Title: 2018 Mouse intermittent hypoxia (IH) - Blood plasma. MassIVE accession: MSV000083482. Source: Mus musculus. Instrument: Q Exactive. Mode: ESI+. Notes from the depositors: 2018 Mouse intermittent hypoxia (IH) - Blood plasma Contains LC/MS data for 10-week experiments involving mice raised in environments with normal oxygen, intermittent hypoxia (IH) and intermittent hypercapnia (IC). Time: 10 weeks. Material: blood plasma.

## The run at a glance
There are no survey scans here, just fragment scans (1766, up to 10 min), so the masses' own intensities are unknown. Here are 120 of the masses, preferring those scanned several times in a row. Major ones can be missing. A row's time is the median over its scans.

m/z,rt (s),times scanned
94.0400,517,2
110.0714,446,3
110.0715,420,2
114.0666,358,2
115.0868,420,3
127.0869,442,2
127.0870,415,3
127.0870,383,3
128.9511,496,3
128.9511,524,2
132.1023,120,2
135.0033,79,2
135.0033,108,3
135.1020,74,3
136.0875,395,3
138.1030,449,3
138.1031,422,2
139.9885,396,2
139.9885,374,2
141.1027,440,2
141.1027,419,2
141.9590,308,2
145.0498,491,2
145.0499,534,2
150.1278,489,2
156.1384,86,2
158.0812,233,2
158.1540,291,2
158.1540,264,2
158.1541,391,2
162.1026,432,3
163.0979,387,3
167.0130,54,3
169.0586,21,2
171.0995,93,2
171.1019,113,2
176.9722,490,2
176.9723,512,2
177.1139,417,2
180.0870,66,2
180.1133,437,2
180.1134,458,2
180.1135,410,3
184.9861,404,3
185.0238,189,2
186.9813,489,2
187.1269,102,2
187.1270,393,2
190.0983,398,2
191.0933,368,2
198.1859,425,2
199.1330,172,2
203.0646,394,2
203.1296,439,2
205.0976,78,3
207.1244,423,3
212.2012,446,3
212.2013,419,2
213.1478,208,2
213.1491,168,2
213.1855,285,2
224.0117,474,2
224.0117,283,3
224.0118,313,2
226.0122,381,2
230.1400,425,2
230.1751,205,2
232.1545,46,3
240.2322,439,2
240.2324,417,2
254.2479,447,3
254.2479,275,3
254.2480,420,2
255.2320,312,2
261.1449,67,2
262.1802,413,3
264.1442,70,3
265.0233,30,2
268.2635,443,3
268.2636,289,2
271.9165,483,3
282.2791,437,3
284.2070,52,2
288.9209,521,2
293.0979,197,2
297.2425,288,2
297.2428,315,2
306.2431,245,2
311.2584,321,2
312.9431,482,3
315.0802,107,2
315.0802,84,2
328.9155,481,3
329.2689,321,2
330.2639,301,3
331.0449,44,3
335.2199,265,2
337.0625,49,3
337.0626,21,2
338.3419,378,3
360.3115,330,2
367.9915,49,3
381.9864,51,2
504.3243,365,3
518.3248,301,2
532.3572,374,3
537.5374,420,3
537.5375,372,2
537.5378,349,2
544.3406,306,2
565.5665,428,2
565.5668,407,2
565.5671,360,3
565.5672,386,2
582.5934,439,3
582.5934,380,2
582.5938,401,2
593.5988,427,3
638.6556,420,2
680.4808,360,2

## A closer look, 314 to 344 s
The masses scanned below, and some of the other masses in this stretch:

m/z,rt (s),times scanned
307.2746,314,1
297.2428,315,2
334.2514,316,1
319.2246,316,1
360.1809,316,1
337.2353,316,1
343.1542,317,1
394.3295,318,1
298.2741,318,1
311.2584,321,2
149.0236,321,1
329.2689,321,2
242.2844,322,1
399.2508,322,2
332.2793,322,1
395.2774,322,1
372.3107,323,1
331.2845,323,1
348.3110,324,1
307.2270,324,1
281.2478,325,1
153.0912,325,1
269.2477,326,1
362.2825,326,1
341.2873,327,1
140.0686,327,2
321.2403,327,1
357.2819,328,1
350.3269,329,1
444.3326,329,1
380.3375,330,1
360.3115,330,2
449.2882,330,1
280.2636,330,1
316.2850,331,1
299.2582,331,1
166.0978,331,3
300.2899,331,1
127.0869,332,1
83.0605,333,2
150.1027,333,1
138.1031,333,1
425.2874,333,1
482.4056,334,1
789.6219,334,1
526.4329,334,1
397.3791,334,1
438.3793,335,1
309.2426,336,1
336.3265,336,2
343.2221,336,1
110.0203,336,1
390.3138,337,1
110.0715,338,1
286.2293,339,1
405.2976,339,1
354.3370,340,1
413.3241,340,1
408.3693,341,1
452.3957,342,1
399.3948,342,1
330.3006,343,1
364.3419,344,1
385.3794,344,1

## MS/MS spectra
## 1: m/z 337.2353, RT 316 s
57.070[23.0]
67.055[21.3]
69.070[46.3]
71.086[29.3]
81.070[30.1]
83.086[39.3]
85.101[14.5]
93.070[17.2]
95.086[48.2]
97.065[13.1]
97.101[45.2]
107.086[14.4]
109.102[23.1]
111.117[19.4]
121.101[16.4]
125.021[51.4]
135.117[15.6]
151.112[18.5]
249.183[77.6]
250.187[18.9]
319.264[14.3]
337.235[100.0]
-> C18H34NaO4+; most likely C18H34O4 as [M+Na]+. No structure assigned.
Assigned peaks:
m/z 57.070 C4H9+
m/z 67.055 C5H7+
m/z 69.070 C5H9+
m/z 71.086 C5H11+
m/z 81.070 C6H9+
m/z 83.086 C6H11+
m/z 85.101 C6H13+
m/z 93.070 C7H9+
m/z 95.086 C7H11+
m/z 97.065 C6H9O+
m/z 97.101 C7H13+
m/z 107.086 C8H11+
m/z 109.102 C8H13+
m/z 111.117 C8H15+
m/z 121.101 C9H13+
m/z 125.021 C4H6NaO3+
m/z 135.117 C10H15+
m/z 151.112 C10H15O+
m/z 249.183 C14H26NaO2+ loss of C4H8O2
m/z 337.235 precursor

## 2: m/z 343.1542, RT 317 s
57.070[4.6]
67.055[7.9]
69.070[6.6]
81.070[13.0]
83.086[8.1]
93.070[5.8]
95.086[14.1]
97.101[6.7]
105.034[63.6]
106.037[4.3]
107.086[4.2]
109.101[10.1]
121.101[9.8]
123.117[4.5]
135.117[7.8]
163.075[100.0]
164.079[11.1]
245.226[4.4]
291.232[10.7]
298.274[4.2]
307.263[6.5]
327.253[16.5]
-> [M+H]+ of C20H22O5; best candidate, uncertain: Di(propylene glycol) dibenzoate, CC(COCC(C)OC(=O)c1ccccc1)OC(=O)c1ccccc1. Class: Benzene and substituted derivatives.
Chance of each structure for C20H22O5 [M+H]+:
0.55 Di(propylene glycol) dibenzoate, CC(COCC(C)OC(=O)c1ccccc1)OC(=O)c1ccccc1
0.14 1-(1-benzoyloxypropoxy)propyl benzoate, CCC(OC(=O)c1ccccc1)OC(CC)OC(=O)c1ccccc1
0.13 2-(2-benzoyloxypropoxy)propyl benzoate, CC(COC(=O)c1ccccc1)OCC(C)OC(=O)c1ccccc1
0.07 3-(3-benzoyloxypropoxy)propyl benzoate, O=C(OCCCOCCCOC(=O)c1ccccc1)c1ccccc1
0.04 2-(1-benzoyloxypropan-2-yloxy)propyl benzoate, CC(COC(=O)c1ccccc1)OC(C)COC(=O)c1ccccc1
0.07 none of these
Assigned peaks:
m/z 57.070 C4H9+
m/z 67.055 C5H7+
m/z 69.070 C5H9+
m/z 81.070 C6H9+
m/z 83.086 C6H11+
m/z 93.070 C7H9+
m/z 95.086 C7H11+
m/z 97.101 C7H13+
m/z 105.034 C7H5O+
m/z 107.086 C8H11+
m/z 109.101 C8H13+
m/z 121.101 C9H13+
m/z 123.117 C9H15+
m/z 135.117 C10H15+
m/z 163.075 C10H11O2+

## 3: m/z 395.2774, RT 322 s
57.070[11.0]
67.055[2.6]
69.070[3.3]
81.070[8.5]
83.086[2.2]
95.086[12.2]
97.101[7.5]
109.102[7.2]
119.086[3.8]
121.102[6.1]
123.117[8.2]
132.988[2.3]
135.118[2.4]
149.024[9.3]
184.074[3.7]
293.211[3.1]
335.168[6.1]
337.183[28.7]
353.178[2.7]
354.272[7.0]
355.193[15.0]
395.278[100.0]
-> Best ion formula, uncertain: C21H40NaO5+. This ion alone may not settle the call.
Assigned peaks:
m/z 57.070 C4H9+
m/z 67.055 C5H7+
m/z 69.070 C5H9+
m/z 81.070 C6H9+
m/z 83.086 C6H11+
m/z 95.086 C7H11+
m/z 97.101 C7H13+
m/z 109.102 C8H13+
m/z 119.086 C9H11+
m/z 121.102 C9H13+
m/z 123.117 C9H15+
m/z 135.118 C10H15+
m/z 293.211 C18H29O3+
m/z 395.278 precursor

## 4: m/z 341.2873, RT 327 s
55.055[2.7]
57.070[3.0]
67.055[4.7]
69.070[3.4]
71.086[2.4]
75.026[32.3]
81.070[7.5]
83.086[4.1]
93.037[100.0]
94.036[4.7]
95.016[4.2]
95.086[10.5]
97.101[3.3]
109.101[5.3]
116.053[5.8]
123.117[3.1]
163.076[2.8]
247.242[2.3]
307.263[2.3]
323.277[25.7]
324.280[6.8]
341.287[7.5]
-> Neutral losses: H2O to 323.277. Formula candidates: C21H41OS+, score 0.86. Under C21H41OS+: fragments: 323.277 C21H39S+, 109.101 C8H13+, 95.086 C7H11+, 93.037 C3H9OS+, 83.086 C6H11+, 81.070 C6H9+, 75.026 C3H7S+, 67.055 C5H7+.

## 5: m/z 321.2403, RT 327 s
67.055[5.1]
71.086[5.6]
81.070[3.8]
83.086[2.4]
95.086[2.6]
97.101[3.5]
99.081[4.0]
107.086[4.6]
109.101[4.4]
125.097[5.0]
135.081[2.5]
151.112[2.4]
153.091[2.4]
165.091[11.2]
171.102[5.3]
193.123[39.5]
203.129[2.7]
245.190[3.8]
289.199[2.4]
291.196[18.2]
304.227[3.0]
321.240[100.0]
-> Best ion formula, uncertain: C18H34NaO3+.

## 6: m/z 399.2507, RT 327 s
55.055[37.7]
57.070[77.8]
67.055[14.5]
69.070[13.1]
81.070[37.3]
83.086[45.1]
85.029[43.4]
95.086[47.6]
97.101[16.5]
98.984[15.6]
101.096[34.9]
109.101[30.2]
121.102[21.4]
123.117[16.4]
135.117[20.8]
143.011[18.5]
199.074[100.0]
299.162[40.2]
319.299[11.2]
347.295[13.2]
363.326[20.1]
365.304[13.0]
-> [M+H]+ of C18H39O7P; best candidate, uncertain: Tri(butoxyethyl)phosphate, CCCCOCCOP(=O)(OCCOCCCC)OCCOCCCC.
Chance of each structure for C18H39O7P [M+H]+:
0.67 Tri(butoxyethyl)phosphate, CCCCOCCOP(=O)(OCCOCCCC)OCCOCCCC
0.03 tris[2-(2-methylpropoxy)ethyl] phosphate, CC(C)COCCOP(=O)(OCCOCC(C)C)OCCOCC(C)C
0.03 tris(2-butan-2-yloxyethyl) phosphate, CCC(C)OCCOP(=O)(OCCOC(C)CC)OCCOC(C)CC
0.27 none of these
Assigned peaks:
m/z 55.055 C4H7+
m/z 57.070 C4H9+
m/z 67.055 C5H7+
m/z 69.070 C5H9+
m/z 81.070 C6H9+
m/z 83.086 C6H11+
m/z 85.029 C4H5O2+
m/z 95.086 C7H11+
m/z 97.101 C7H13+
m/z 98.984 H4O4P+
m/z 101.096 C6H13O+
m/z 109.101 C8H13+
m/z 121.102 C9H13+
m/z 123.117 C9H15+
m/z 135.117 C10H15+
m/z 143.011 C2H8O5P+
m/z 199.074 C6H16O5P+
m/z 299.162 C12H28O6P+

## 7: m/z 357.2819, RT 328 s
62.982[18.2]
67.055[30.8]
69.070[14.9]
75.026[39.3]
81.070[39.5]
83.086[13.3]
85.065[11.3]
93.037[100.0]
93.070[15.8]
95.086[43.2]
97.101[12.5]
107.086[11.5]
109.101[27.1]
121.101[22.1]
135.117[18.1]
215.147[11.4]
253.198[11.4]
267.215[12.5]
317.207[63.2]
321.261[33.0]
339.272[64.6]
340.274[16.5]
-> Neutral losses: H2O to 339.272, 2 H2O to 321.261. Small ions: 135.117 C10H15+, 121.101 C9H13+, 109.101 C8H13+, 107.086 C8H11+, 97.101 C7H13+, 95.086 C7H11+, 93.070 C7H9+, 85.065 C5H9O+, 83.086 C6H11+, 81.070 C6H9+, 69.070 C5H9+, 67.055 C5H7+.

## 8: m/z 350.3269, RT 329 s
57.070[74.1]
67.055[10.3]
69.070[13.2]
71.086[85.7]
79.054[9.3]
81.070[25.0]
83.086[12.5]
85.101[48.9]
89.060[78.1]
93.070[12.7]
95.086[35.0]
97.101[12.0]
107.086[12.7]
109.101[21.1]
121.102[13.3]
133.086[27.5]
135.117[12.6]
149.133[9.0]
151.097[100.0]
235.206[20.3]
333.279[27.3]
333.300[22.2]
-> [M+NH4]+ of C19H40O4; a weak lead is 2-[2-(2-tridecoxyethoxy)ethoxy]ethanol, CCCCCCCCCCCCCOCCOCCOCCO or something close to it. Class: Organooxygen compounds.
Assigned peaks:
m/z 57.070 C4H9+
m/z 67.055 C5H7+
m/z 69.070 C5H9+
m/z 71.086 C5H11+
m/z 79.054 C6H7+
m/z 81.070 C6H9+
m/z 83.086 C6H11+
m/z 85.101 C6H13+
m/z 93.070 C7H9+
m/z 95.086 C7H11+
m/z 97.101 C7H13+
m/z 107.086 C8H11+
m/z 109.101 C8H13+
m/z 121.102 C9H13+
m/z 135.117 C10H15+
m/z 149.133 C11H17+
m/z 151.097 C6H15O4+
m/z 333.300 C19H41O4+ loss of NH3

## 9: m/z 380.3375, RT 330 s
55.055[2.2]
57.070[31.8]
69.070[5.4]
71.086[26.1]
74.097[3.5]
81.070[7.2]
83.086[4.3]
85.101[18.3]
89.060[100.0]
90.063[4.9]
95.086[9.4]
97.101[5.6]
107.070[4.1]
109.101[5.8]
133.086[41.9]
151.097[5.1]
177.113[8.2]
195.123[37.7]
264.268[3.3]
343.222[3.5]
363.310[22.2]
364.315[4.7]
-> Likely 3,6,9,12-Tetraoxatetracosan-1-ol, CCCCCCCCCCCCOCCOCCOCCOCCO or a close isomer (C20H42O5, [M+NH4]+). Class: Organooxygen compounds.
Assigned peaks:
m/z 57.070 C4H9+
m/z 69.070 C5H9+
m/z 71.086 C5H11+
m/z 81.070 C6H9+
m/z 83.086 C6H11+
m/z 85.101 C6H13+
m/z 95.086 C7H11+
m/z 97.101 C7H13+
m/z 107.070 C4H11O3+
m/z 109.101 C8H13+
m/z 151.097 C6H15O4+
m/z 195.123 C8H19O5+
m/z 363.310 C20H43O5+ loss of NH3

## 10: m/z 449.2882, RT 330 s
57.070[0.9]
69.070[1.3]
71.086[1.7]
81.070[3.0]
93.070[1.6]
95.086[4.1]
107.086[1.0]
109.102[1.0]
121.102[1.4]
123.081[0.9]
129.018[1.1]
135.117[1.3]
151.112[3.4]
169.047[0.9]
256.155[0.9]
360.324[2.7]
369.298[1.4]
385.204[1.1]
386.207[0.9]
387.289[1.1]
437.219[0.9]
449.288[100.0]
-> Best ion formula, uncertain: C24H42NaO6+. This ion alone may not settle the call.
Assigned peaks:
m/z 57.070 C4H9+
m/z 69.070 C5H9+
m/z 71.086 C5H11+
m/z 81.070 C6H9+
m/z 93.070 C7H9+
m/z 95.086 C7H11+
m/z 107.086 C8H11+
m/z 109.102 C8H13+
m/z 121.102 C9H13+
m/z 123.081 C8H11O+
m/z 129.018 C5H5O4+
m/z 135.117 C10H15+
m/z 151.112 C10H15O+
m/z 169.047 C6H10NaO4+
m/z 387.289 C23H40NaO3+ loss of CH2O3
m/z 449.288 precursor

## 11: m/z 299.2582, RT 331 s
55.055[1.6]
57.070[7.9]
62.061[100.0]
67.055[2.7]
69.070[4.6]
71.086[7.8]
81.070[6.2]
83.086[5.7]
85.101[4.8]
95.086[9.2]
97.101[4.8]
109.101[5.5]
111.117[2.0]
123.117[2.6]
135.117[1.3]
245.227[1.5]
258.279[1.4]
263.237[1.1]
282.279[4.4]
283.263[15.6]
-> Ion formula C18H35O3+; adduct and structure open. This scan alone may not settle the call. Some main peaks are unassigned, so the spectrum may be mixed.

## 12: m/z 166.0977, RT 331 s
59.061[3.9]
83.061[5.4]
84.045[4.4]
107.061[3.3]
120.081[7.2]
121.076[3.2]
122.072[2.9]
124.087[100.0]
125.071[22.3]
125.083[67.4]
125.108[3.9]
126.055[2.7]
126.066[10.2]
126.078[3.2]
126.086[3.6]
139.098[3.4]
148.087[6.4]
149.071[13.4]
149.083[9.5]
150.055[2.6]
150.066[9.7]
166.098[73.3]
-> C8H12N3O+; most likely C8H11N3O as [M+H]+. No structure assigned.
Chance of each structure for C8H11N3O [M+H]+:
0.09 N-(2,5-dimethylpyrimidin-4-yl)acetamide, CC(=O)Nc1nc(C)ncc1C (in silico)
0.04 CC(=O)Nc1cnc(C)nc1C (in silico)
0.04 CC(=O)Nc1nc(C)cnc1C (in silico)
0.83 none of these
Assigned peaks:
m/z 83.061 C4H7N2+ loss of C4H5NO
m/z 84.045 C4H6NO+ loss of C4H6N2
m/z 124.087 C6H10N3+ loss of C2H2O
m/z 125.071 C6H9N2O+ loss of C2H3N
m/z 126.066 C5H8N3O+ loss of C3H4
m/z 148.087 C8H10N3+ loss of H2O
m/z 149.071 C8H9N2O+ loss of NH3
m/z 150.066 C7H8N3O+ loss of CH4
m/z 166.098 precursor

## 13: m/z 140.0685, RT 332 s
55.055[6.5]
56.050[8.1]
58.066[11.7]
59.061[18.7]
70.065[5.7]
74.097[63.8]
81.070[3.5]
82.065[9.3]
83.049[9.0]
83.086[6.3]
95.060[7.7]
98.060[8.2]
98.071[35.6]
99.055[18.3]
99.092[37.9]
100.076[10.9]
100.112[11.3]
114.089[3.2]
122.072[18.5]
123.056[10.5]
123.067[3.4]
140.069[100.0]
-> Small ions: 123.067 C5H7N4+, 100.076 C5H10NO+, 99.055 C4H7N2O+, 98.071 C4H8N3+, 98.060 C5H8NO+, 95.060 C5H7N2+, 70.065 C4H8N+, 59.061 C2H7N2+, 58.066 C3H8N+, 56.050 C3H6N+, 55.055 C4H7+.

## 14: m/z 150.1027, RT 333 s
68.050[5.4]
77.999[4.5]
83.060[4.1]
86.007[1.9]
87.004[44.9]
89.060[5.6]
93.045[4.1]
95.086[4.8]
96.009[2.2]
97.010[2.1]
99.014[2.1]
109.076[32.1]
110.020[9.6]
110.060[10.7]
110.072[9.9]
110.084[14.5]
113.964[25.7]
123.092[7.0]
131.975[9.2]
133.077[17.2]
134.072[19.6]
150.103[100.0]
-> Best ion formula, uncertain: C8H12N3+. The call may need more than this one scan.
Assigned peaks:
m/z 68.050 C4H6N+ loss of C4H6N2
m/z 83.060 C4H7N2+ loss of C4H5N
m/z 93.045 C5H5N2+ loss of C3H7N
m/z 95.086 C7H11+ loss of CHN3
m/z 109.076 C6H9N2+ loss of C2H3N
m/z 110.072 C5H8N3+ loss of C3H4
m/z 123.092 C7H11N2+ loss of HCN
m/z 133.077 C8H9N2+ loss of NH3
m/z 134.072 C7H8N3+ loss of CH4
m/z 150.103 precursor

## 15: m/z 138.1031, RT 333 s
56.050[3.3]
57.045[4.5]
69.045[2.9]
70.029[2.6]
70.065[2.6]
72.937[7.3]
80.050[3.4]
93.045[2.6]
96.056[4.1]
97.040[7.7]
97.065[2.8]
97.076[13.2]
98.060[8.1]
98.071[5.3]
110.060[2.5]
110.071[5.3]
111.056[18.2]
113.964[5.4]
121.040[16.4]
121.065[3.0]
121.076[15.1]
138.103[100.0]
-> Best ion formula, uncertain: C7H12N3+. This scan alone may not settle the call.

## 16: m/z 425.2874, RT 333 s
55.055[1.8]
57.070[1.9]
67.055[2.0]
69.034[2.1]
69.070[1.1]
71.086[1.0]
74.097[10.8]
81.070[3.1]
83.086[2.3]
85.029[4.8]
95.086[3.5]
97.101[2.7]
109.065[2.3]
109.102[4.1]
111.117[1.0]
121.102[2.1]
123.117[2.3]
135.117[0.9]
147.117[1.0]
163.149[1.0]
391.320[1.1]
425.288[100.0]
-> C22H42NaO6+; most likely C22H42O6 as [M+Na]+. No structure assigned. This scan alone may not settle the call.
Assigned peaks:
m/z 55.055 C4H7+
m/z 57.070 C4H9+
m/z 67.055 C5H7+
m/z 69.034 C4H5O+
m/z 69.070 C5H9+
m/z 71.086 C5H11+
m/z 81.070 C6H9+
m/z 83.086 C6H11+
m/z 85.029 C4H5O2+
m/z 95.086 C7H11+
m/z 97.101 C7H13+
m/z 109.065 C7H9O+
m/z 109.102 C8H13+
m/z 111.117 C8H15+
m/z 121.102 C9H13+
m/z 123.117 C9H15+
m/z 135.117 C10H15+
m/z 147.117 C11H15+
m/z 163.149 C12H19+
m/z 425.288 precursor

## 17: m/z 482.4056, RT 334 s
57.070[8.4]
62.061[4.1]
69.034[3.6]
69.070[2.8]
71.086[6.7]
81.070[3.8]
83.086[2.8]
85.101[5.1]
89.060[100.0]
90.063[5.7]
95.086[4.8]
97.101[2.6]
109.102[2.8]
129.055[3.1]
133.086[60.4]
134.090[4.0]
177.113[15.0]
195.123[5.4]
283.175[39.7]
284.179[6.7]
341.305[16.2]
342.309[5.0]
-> C25H56NO7+; most likely C25H52O7 as [M+NH4]+. No structure assigned.
Chance of each structure for C25H52O7 [M+NH4]+:
0.13 CCCCCCCCCCCCCOCCOCCOCCOCCOCCOCCO
0.07 CCCCCCCCCCCC(C)OCCOCCOCCOCCOCCOCCO (in silico)
0.80 none of these
Assigned peaks:
m/z 57.070 C4H9+
m/z 71.086 C5H11+
m/z 85.101 C6H13+
m/z 95.086 C7H11+
m/z 195.123 C8H19O5+
m/z 283.175 C12H27O7+

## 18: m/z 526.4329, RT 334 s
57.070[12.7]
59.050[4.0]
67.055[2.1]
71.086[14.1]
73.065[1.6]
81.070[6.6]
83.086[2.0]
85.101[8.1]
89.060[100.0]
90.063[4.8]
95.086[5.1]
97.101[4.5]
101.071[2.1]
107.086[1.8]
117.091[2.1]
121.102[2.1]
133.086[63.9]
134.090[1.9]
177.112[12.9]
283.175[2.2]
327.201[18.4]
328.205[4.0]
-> [M+NH4]+ of C27H56O8; a weak lead is CCCCCCCCCCCCCOCCOCCOCCOCCOCCOCCOCCO or something close to it. Class: Organooxygen compounds.
Assigned peaks:
m/z 57.070 C4H9+
m/z 59.050 C3H7O+
m/z 71.086 C5H11+
m/z 81.070 C6H9+
m/z 85.101 C6H13+
m/z 95.086 C7H11+
m/z 97.101 C7H13+
m/z 327.201 C14H31O8+

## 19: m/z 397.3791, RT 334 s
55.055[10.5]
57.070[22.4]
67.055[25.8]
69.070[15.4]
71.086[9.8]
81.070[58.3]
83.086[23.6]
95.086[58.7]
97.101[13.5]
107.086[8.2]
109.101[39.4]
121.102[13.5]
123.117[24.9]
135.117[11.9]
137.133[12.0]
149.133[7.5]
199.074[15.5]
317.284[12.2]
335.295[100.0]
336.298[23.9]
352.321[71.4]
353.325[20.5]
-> Ion formula C24H49N2O2+; adduct and structure open. This ion alone may not settle the call.
Assigned peaks:
m/z 55.055 C4H7+
m/z 57.070 C4H9+
m/z 67.055 C5H7+
m/z 69.070 C5H9+
m/z 71.086 C5H11+
m/z 81.070 C6H9+
m/z 83.086 C6H11+
m/z 95.086 C7H11+
m/z 97.101 C7H13+
m/z 107.086 C8H11+
m/z 109.101 C8H13+
m/z 121.102 C9H13+
m/z 123.117 C9H15+
m/z 135.117 C10H15+
m/z 137.133 C10H17+
m/z 149.133 C11H17+
m/z 352.321 C22H42NO2+ loss of C2H7N

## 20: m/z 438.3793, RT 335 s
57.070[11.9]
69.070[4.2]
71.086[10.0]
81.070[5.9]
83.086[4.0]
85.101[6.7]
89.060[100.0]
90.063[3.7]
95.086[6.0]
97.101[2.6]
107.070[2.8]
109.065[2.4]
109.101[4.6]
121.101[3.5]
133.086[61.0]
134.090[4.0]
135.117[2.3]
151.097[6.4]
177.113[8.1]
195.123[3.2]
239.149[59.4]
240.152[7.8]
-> C23H52NO6+; most likely C23H48O6 as [M+NH4]+. No structure assigned. Class: Organooxygen compounds.
Chance of each structure for C23H48O6 [M+NH4]+:
0.13 2-[2-[2-[2-(2-tridecoxyethoxy)ethoxy]ethoxy]ethoxy]ethanol, CCCCCCCCCCCCCOCCOCCOCCOCCOCCO
0.08 CCCCCCCCCCCC(C)OCCOCCOCCOCCOCCO (in silico)
0.03 CCCCCCCC(CCCCC)OCCOCCOCCOCCOCCO
0.76 none of these
Assigned peaks:
m/z 57.070 C4H9+
m/z 69.070 C5H9+
m/z 71.086 C5H11+
m/z 81.070 C6H9+
m/z 83.086 C6H11+
m/z 85.101 C6H13+
m/z 95.086 C7H11+
m/z 109.101 C8H13+
m/z 151.097 C6H15O4+
m/z 239.149 C10H23O6+

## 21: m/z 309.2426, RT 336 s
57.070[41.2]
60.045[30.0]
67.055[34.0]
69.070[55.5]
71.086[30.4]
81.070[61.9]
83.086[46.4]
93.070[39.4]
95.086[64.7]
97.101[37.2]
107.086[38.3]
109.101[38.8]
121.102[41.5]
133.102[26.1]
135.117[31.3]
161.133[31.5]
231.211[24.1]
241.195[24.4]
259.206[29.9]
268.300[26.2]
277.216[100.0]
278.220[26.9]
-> Tentatively the lipid FA 18:3;O methyl ester (C19H32O3, [M+H]+).
Assigned peaks:
m/z 57.070 C4H9+
m/z 67.055 C5H7+
m/z 69.070 C5H9+
m/z 71.086 C5H11+
m/z 81.070 C6H9+
m/z 83.086 C6H11+
m/z 93.070 C7H9+
m/z 95.086 C7H11+
m/z 97.101 C7H13+
m/z 107.086 C8H11+
m/z 109.101 C8H13+
m/z 121.102 C9H13+
m/z 133.102 C10H13+
m/z 135.117 C10H15+
m/z 161.133 C12H17+
m/z 231.211 C17H27+ loss of C2H6O3
m/z 241.195 C18H25+
m/z 259.206 C18H27O+
m/z 277.216 C18H29O2+ loss of CH4O

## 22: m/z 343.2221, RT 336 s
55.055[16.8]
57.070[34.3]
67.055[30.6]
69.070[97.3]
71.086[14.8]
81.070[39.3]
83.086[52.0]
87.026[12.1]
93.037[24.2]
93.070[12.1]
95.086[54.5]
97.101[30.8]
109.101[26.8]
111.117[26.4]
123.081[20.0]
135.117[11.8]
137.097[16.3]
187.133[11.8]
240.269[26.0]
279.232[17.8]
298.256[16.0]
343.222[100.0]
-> Small ions: 137.097 C9H13O+, 135.117 C10H15+, 123.081 C8H11O+, 111.117 C8H15+, 109.101 C8H13+, 97.101 C7H13+, 95.086 C7H11+, 93.070 C7H9+, 83.086 C6H11+, 81.070 C6H9+, 71.086 C5H11+, 69.070 C5H9+, 67.055 C5H7+, 57.070 C4H9+, 55.055 C4H7+. Formula candidates: C17H31N2O5+, score 0.12.

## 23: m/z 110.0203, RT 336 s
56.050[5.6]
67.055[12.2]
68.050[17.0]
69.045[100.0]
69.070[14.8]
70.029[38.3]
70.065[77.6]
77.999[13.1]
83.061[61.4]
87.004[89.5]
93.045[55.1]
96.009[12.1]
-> Small ions: 70.029 C3H4NO+.

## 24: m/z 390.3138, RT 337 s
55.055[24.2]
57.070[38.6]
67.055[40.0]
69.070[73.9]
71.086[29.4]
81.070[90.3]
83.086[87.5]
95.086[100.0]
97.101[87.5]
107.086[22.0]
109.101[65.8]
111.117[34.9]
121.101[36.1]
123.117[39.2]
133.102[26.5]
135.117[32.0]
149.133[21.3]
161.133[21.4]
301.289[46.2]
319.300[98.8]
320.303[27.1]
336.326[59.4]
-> Small ions: 161.133 C12H17+, 149.133 C11H17+, 135.117 C10H15+, 133.102 C10H13+, 123.117 C9H15+, 121.101 C9H13+, 111.117 C8H15+, 109.101 C8H13+, 107.086 C8H11+, 97.101 C7H13+, 95.086 C7H11+, 83.086 C6H11+, 81.070 C6H9+, 71.086 C5H11+, 69.070 C5H9+, 67.055 C5H7+, 57.070 C4H9+, 55.055 C4H7+.

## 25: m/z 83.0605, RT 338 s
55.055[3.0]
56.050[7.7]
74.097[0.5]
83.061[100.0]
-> C4H7N2+; most likely C4H6N2 as [M+H]+. No structure assigned.
Chance of each structure for C4H6N2 [M+H]+:
0.11 Fomepizole, Cc1cn[nH]c1
0.07 4-methylimidazole, Cc1cnc[nH]1
0.82 none of these
Assigned peaks:
m/z 56.050 C3H6N+ loss of HCN
m/z 83.061 precursor

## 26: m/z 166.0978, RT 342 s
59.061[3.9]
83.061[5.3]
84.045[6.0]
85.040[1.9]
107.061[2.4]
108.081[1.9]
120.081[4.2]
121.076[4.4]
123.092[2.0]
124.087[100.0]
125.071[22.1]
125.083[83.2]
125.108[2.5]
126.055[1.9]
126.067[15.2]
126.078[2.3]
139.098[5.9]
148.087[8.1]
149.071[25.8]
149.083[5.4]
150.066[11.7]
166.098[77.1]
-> Ion formula C8H12N3O+; adduct and structure open.
Assigned peaks:
m/z 83.061 C4H7N2+ loss of C4H5NO
m/z 84.045 C4H6NO+ loss of C4H6N2
m/z 121.076 C7H9N2+ loss of CH3NO
m/z 124.087 C6H10N3+ loss of C2H2O
m/z 125.071 C6H9N2O+ loss of C2H3N
m/z 126.067 C5H8N3O+ loss of C3H4
m/z 148.087 C8H10N3+ loss of H2O
m/z 149.071 C8H9N2O+ loss of NH3
m/z 150.066 C7H8N3O+ loss of CH4
m/z 166.098 precursor

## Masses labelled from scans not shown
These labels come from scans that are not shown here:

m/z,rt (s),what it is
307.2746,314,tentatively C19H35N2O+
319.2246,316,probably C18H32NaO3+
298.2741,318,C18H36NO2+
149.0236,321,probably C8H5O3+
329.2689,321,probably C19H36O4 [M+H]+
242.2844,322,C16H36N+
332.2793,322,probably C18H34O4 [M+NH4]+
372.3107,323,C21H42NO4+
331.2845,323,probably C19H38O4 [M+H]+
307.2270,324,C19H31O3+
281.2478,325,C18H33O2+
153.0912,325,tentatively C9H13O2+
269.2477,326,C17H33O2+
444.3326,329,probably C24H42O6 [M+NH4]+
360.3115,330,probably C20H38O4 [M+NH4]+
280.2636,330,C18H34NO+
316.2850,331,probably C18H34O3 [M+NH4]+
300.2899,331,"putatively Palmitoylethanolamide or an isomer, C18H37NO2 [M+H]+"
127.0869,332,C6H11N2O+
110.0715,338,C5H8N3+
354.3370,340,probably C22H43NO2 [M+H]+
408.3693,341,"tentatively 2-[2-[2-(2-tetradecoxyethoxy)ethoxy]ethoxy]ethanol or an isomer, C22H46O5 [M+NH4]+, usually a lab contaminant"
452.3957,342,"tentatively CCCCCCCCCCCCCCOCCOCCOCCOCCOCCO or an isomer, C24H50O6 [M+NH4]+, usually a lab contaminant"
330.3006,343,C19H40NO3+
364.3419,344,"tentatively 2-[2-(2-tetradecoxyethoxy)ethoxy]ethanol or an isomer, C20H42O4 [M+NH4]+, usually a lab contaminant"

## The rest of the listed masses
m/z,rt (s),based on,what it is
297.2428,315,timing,probably [M+H-H2O]+ of the molecule that gives 337.2353 (C18H34O4)
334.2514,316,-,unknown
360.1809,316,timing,"probably [M+NH4]+ of the molecule that gives 343.1542 (tentatively Di(propylene glycol) dibenzoate), usually a lab contaminant"
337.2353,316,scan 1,probably C18H34O4 [M+Na]+
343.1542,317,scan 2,"tentatively Di(propylene glycol) dibenzoate, C20H22O5 [M+H]+, usually a lab contaminant"
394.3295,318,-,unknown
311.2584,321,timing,probably [M+H-H2O]+ of the molecule that gives 329.2689 (C19H36O4)
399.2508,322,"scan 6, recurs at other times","tentatively Tri(butoxyethyl)phosphate, C18H39O7P [M+H]+, usually a lab contaminant (perhaps background, or a peak's tail)"
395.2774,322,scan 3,tentatively C21H40NaO5+
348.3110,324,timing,probably [M+NH4]+ of the molecule that gives 331.2845 (C19H38O4)
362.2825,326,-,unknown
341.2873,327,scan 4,unknown
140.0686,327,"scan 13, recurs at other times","unknown (perhaps background, or a peak's tail)"
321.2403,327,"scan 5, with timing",probably [M+Na]+ of the molecule that gives 316.2850 (C18H34O3)
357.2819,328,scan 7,unknown
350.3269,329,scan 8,"tentatively 2-[2-(2-tridecoxyethoxy)ethoxy]ethanol or an isomer, C19H40O4 [M+NH4]+, usually a lab contaminant"
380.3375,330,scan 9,"likely 3,6,9,12-Tetraoxatetracosan-1-ol or an isomer, C20H42O5 [M+NH4]+, usually a lab contaminant"
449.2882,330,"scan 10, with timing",probably [M+Na]+ of the molecule that gives 444.3326 (C24H42O6)
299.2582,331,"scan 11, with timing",probably [M+H]+ of the molecule that gives 316.2850 (C18H34O3)
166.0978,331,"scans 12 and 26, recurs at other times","probably C8H11N3O [M+H]+ (perhaps background, or a peak's tail)"
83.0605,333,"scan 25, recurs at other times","probably C4H6N2 [M+H]+ (perhaps background, or a peak's tail)"
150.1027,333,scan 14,tentatively C8H12N3+
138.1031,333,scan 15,tentatively C7H12N3+
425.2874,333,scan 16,probably C22H42O6 [M+Na]+
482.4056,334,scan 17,probably C25H52O7 [M+NH4]+
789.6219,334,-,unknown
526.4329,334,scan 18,"tentatively CCCCCCCCCCCCCOCCOCCOCCOCCOCCOCCOCCO or an isomer, C27H56O8 [M+NH4]+, usually a lab contaminant"
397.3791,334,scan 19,probably C24H49N2O2+
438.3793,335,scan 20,probably C23H48O6 [M+NH4]+
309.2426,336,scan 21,"tentatively FA 18:3;O methyl ester, C19H32O3 [M+H]+"
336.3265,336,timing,probably [M+H-H2O]+ of the molecule that gives 354.3370 (C22H43NO2)
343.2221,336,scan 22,unknown
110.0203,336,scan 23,unknown
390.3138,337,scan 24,unknown
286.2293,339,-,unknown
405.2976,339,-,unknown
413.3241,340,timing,"probably [M+Na]+ of the molecule that gives 408.3693 (C22H46O5), usually a lab contaminant"
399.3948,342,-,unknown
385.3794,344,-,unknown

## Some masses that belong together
- At 316 s, 2 masses probably come from one molecule, C18H34O4: 337.2353 [M+Na]+ and 297.2428 [M+H-H2O]+.
- At 317 s, 2 masses probably come from one molecule, tentatively Di(propylene glycol) dibenzoate (C20H22O5), usually a lab contaminant: 343.1542 [M+H]+ and 360.1809 [M+NH4]+.
- At 321 s, 2 masses probably come from one molecule, C19H36O4: 329.2689 [M+H]+ and 311.2584 [M+H-H2O]+.
- At 323 s, 2 masses probably come from one molecule, C19H38O4: 331.2845 [M+H]+ and 348.3110 [M+NH4]+.
- At 329 s, 2 masses probably come from one molecule, C24H42O6: 444.3326 [M+NH4]+ and 449.2882 [M+Na]+.
- At 331 s, 3 masses probably come from one molecule, C18H34O3: 316.2850 [M+NH4]+, 299.2582 [M+H]+ and 321.2403 [M+Na]+.
- At 340 s, 2 masses probably come from one molecule, C22H43NO2: 354.3370 [M+H]+ and 336.3265 [M+H-H2O]+.
- At 341 s, 2 masses probably come from one molecule, tentatively 2-[2-[2-(2-tetradecoxyethoxy)ethoxy]ethoxy]ethanol or an isomer (C22H46O5), usually a lab contaminant: 408.3693 [M+NH4]+ and 413.3241 [M+Na]+.